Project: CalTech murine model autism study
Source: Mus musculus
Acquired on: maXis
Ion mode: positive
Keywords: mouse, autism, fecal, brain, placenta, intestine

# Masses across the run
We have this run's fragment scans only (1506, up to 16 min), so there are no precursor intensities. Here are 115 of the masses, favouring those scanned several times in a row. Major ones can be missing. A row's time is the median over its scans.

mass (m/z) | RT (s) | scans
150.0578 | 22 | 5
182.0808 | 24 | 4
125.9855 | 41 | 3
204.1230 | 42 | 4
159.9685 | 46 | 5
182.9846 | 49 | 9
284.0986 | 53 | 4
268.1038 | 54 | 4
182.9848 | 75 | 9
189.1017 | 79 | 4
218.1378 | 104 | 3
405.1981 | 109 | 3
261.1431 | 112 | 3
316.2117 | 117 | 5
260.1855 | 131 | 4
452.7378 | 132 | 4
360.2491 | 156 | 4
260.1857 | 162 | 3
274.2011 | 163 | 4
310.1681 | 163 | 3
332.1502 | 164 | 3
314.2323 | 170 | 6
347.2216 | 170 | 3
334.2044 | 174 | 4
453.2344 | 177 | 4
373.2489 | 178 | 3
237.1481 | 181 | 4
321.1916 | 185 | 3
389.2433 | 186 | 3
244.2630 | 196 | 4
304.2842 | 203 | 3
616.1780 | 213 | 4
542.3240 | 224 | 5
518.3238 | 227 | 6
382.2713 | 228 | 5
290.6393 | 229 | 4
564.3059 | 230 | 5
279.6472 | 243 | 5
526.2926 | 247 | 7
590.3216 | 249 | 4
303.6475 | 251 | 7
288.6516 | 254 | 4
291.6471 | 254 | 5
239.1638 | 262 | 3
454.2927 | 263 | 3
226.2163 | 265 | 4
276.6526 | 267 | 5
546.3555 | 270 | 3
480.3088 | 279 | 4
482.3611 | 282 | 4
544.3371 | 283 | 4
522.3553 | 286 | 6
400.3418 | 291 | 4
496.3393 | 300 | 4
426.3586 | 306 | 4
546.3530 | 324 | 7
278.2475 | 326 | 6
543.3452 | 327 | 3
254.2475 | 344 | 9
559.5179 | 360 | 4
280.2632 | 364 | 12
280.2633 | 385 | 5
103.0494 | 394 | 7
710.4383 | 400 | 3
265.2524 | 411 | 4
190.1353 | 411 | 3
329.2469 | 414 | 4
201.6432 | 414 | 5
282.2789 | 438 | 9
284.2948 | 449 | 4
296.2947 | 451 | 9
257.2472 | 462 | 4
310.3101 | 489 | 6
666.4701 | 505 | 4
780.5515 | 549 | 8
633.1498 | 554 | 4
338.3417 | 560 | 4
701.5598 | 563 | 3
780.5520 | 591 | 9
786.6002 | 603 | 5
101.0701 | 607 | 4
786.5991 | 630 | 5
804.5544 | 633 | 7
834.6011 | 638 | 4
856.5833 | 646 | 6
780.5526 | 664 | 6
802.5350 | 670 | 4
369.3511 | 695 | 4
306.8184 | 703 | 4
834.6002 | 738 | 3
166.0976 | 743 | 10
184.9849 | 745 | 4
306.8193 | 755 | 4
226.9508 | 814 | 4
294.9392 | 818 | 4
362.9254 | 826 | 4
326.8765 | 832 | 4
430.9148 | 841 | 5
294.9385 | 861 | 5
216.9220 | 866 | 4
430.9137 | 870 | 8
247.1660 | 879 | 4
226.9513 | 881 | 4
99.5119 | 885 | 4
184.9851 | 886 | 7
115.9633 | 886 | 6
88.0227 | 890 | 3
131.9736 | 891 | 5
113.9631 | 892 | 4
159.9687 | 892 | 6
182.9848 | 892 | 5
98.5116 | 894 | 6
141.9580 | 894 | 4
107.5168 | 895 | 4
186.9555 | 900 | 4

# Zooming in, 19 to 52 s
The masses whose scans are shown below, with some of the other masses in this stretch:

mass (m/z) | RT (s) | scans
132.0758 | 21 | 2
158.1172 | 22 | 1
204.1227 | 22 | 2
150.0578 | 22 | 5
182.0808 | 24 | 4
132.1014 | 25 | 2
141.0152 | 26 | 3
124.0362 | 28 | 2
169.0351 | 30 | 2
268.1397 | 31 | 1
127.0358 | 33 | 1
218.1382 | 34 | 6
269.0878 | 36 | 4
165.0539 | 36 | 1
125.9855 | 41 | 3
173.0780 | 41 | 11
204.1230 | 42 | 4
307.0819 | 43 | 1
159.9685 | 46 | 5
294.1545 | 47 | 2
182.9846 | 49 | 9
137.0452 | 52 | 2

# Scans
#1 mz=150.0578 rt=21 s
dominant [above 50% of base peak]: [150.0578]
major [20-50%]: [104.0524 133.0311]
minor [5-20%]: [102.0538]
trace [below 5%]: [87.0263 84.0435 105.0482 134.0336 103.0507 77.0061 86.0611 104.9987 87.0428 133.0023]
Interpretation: Methionine, CSCCC(N)C(=O)O; C5H11NO2S, [M+H]+. No standard was run. Likely class: Carboxylic acids and derivatives.
Chance of each structure for C5H11NO2S [M+H]+:
Methionine, CSCCC(N)C(=O)O, p=91%
other, p=9%
Assigned peaks:
150.0578 precursor
133.0311 C5H9O2S+ (NH3 lost)
104.0524 C4H10NS+ (CH2O2 lost)
102.0538 C4H8NO2+ (CH4S lost)
87.0263 C4H7S+ (CH5NO2 lost)

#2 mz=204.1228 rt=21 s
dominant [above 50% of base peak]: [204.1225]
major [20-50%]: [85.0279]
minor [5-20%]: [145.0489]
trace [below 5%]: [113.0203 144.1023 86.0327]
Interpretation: The ion is C9H18NO4+.
Assigned peaks:
204.1225 precursor
145.0489 C6H9O4+ (C3H9N lost)
85.0279 C4H5O2+

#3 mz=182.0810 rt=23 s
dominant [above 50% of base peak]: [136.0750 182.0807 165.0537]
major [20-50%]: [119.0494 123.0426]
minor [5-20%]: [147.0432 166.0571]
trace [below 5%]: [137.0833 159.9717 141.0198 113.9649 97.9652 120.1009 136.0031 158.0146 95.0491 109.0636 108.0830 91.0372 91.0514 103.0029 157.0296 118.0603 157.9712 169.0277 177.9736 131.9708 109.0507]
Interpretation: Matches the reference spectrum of Tyrosine. Formula C9H11NO3, ion [M+H]+, structure NC(Cc1ccc(O)cc1)C(=O)O. Class: Organic acids and derivatives / Carboxylic acids and derivatives.
Assigned peaks:
182.0807 precursor
165.0537 C9H9O3+ (NH3 lost)
147.0432 C9H7O2+ (H2O + NH3 lost)
136.0750 C8H10NO+ (CH2O2 lost)
123.0426 C7H7O2+ (C2H5NO lost)
119.0494 C8H7O+ (CH5NO2 lost)
95.0491 C6H7O+ (C3H5NO2 lost)

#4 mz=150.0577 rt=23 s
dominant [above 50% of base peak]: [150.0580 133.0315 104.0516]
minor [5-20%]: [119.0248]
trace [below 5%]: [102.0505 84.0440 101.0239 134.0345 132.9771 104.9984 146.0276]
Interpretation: Likely Methionine, CSCCC(N)C(=O)O (C5H11NO2S, [M+H]+). Likely class: Carboxylic acids and derivatives. This scan alone may not settle the call.
Chance of each structure for C5H11NO2S [M+H]+:
Methionine, CSCCC(N)C(=O)O, p=83%
other, p=17%
Assigned peaks:
150.0580 precursor
133.0315 C5H9O2S+ (NH3 lost)
104.0516 C4H10NS+ (CH2O2 lost)
84.0440 C4H6NO+

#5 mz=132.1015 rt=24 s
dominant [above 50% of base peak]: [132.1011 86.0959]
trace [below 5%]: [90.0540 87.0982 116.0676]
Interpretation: Likely formula C6H13NO2 ([M+H]+, ion C6H14NO2+). Likely class: Carboxylic acids and derivatives.
Chance of each structure for C6H13NO2 [M+H]+:
2-(propylamino)propanoic acid, CCCNC(C)C(=O)O, p=8%
Leucine, CC(C)CC(N)C(=O)O, p=8%
other, p=84%
Assigned peaks:
132.1011 precursor
90.0540 C3H8NO2+ (C3H6 lost)
86.0959 C5H12N+ (CH2O2 lost)

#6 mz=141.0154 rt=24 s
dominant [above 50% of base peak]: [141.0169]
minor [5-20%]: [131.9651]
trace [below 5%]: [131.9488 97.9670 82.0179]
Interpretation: Likely inorganic or metal-containing ion.

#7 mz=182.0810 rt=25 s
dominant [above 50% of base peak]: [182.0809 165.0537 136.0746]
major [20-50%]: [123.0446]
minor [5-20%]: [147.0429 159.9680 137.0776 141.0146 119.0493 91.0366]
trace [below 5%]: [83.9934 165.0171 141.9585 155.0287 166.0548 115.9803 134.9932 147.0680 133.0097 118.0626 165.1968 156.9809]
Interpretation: Tyrosine, NC(Cc1ccc(O)cc1)C(=O)O; C9H11NO3, [M+H]+. No standard was run. Likely class: Carboxylic acids and derivatives. This scan alone may not settle the call.
Chance of each structure for C9H11NO3 [M+H]+:
Tyrosine, NC(Cc1ccc(O)cc1)C(=O)O, p=91%
other, p=9%
Assigned peaks:
182.0809 precursor
165.0537 C9H9O3+ (NH3 lost)
147.0429 C9H7O2+ (H2O + NH3 lost)
136.0746 C8H10NO+ tyrosine immonium
119.0493 C8H7O+ (CH5NO2 lost)

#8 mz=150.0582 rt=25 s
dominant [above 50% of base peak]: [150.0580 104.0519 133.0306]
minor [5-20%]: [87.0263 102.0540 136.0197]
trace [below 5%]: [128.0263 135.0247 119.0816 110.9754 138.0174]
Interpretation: Methionine, CSCCC(N)C(=O)O; C5H11NO2S, [M+H]+. No standard was run.
Chance of each structure for C5H11NO2S [M+H]+:
Methionine, CSCCC(N)C(=O)O, p=90%
other, p=10%
Assigned peaks:
150.0580 precursor
133.0306 C5H9O2S+ (NH3 lost)
104.0519 C4H10NS+ (CH2O2 lost)
102.0540 C4H8NO2+ (CH4S lost)
87.0263 C4H7S+ (CH5NO2 lost)

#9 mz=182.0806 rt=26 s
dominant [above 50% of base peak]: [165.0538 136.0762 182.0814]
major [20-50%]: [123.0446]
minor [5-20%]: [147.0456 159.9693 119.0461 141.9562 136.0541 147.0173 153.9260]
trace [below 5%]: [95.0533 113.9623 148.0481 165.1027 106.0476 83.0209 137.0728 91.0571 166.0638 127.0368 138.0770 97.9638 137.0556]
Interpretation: Neutral formula C9H11NO3 ([M+H]+); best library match Tyrosine, SMILES NC(Cc1ccc(O)cc1)C(=O)O. Class: Organic acids and derivatives > Carboxylic acids and derivatives.
Assigned peaks:
182.0814 precursor
165.0538 C9H9O3+ (NH3 lost)

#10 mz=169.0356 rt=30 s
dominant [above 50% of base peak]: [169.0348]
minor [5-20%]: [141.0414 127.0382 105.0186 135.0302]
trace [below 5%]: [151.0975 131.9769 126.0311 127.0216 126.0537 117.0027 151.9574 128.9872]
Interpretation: Best ion formula, uncertain: C5H5N4O3+.

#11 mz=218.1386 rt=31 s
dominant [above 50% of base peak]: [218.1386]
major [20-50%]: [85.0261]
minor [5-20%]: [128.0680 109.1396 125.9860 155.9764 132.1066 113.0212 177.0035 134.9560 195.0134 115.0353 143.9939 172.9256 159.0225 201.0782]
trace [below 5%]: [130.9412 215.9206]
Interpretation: Best ion formula, uncertain: C10H20NO4+.

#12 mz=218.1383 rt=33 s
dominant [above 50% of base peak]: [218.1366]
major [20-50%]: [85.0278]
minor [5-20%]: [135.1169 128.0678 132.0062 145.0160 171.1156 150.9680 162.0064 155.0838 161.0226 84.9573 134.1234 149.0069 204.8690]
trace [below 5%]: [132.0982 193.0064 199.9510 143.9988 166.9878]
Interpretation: The ion is C10H20NO4+.

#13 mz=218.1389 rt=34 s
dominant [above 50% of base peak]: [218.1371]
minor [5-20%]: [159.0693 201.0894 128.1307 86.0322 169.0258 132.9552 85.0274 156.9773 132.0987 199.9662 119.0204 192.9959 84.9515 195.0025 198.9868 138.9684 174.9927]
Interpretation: Best ion formula, uncertain: C10H20NO4+. This scan alone may not settle the call.

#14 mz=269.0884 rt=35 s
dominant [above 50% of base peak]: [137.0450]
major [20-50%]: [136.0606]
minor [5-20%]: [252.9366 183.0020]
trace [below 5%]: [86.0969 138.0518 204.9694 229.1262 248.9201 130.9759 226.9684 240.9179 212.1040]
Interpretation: Likely Inosine, O=c1nc[nH]c2c1ncn2C1OC(CO)C(O)C1O (C10H12N4O5, [M+H]+). Likely class: Purine nucleosides.
Chance of each structure for C10H12N4O5 [M+H]+:
Inosine, O=c1nc[nH]c2c1ncn2C1OC(CO)C(O)C1O, p=89%
other, p=11%
Assigned peaks:
137.0450 C5H5N4O+ (piece *n1cnc2c(=O)nc[nH]c21)
136.0606 C4H10NO4+

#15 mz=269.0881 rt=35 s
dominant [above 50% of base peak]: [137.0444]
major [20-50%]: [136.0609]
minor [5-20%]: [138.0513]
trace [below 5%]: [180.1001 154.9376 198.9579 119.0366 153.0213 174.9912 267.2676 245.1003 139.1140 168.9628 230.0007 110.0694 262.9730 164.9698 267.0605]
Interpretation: Likely Inosine, O=c1nc[nH]c2c1ncn2C1OC(CO)C(O)C1O (C10H12N4O5, [M+H]+).
Chance of each structure for C10H12N4O5 [M+H]+:
Inosine, O=c1nc[nH]c2c1ncn2C1OC(CO)C(O)C1O, p=89%
other, p=11%

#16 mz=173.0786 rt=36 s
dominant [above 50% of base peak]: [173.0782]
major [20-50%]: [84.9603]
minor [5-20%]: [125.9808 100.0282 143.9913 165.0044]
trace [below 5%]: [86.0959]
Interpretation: Likely inorganic or metal-containing ion. This scan alone may not settle the call.

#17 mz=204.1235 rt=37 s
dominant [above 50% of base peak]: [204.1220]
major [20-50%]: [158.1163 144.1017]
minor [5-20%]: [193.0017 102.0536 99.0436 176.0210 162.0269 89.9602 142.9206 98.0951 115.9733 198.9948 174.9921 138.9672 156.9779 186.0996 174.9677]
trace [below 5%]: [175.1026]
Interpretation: Best ion formula, uncertain: C9H18NO4+.

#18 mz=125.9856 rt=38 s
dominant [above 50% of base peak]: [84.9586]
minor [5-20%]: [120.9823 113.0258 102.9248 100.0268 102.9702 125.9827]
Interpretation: Probably not a sample metabolite as such: calcium adduct ion, CaC3H4NO2+.

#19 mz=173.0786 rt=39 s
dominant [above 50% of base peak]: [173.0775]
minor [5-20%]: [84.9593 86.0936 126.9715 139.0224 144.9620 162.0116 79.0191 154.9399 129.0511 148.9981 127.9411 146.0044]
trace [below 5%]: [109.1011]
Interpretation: Likely inorganic or metal-containing ion. This scan alone may not settle the call.

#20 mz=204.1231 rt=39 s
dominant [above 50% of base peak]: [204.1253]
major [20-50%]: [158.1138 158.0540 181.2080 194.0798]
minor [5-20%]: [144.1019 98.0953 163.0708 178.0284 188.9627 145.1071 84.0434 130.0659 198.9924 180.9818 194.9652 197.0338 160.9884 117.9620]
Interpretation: Losses from the precursor: C2H4O2 to 144.1019. By mass alone: 144.1019 C7H14NO2+, 98.0953 C6H12N+, 84.0434 C4H6NO+. Often a marker: 84.0434 (glutamate or glutamine fragment); isomers are possible. Formula: undetermined. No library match.

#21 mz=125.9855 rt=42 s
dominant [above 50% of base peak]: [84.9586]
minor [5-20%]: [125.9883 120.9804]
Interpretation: Probably not a sample metabolite as such: calcium adduct ion, CaC3H4NO2+. This scan alone may not settle the call.

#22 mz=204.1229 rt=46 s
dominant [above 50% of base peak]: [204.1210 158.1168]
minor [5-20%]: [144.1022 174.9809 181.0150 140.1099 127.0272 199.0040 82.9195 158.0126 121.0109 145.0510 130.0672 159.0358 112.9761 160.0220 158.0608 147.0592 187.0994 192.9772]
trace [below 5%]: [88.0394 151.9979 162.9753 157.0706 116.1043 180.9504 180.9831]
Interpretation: The ion is C9H18NO4+.
Assigned peaks:
204.1210 precursor
158.1168 C8H16NO2+ (CH2O2 lost)
144.1022 C7H14NO2+ (C2H4O2 lost)
88.0394 C3H6NO2+

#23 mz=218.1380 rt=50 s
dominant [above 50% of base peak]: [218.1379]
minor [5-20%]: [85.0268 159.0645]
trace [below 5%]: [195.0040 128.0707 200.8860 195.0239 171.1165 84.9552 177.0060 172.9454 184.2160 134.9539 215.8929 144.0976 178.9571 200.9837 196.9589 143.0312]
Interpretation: The ion is C10H20NO4+.

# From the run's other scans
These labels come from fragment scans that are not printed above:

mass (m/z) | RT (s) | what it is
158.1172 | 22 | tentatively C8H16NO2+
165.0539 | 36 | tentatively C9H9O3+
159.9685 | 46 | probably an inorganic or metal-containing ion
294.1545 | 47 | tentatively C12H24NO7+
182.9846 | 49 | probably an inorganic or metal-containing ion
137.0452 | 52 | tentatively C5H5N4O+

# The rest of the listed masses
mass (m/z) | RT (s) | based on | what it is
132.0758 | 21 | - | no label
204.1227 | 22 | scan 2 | C9H18NO4+
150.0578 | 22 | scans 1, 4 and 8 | Methionine, C5H11NO2S [M+H]+
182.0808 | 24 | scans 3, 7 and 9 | putatively Tyrosine, C9H11NO3 [M+H]+
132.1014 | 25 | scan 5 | probably C6H13NO2 [M+H]+
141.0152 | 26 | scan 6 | probably an inorganic or metal-containing ion
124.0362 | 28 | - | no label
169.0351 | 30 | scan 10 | tentatively C5H5N4O3+
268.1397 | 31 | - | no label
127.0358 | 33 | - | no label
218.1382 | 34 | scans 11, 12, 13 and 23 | tentatively C10H20NO4+
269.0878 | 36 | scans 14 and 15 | likely Inosine, C10H12N4O5 [M+H]+
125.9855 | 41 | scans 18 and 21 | probably a calcium adduct ion
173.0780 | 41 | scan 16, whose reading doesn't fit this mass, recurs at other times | no label (perhaps background, or a peak's tail)
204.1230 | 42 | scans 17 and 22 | tentatively C9H18NO4+
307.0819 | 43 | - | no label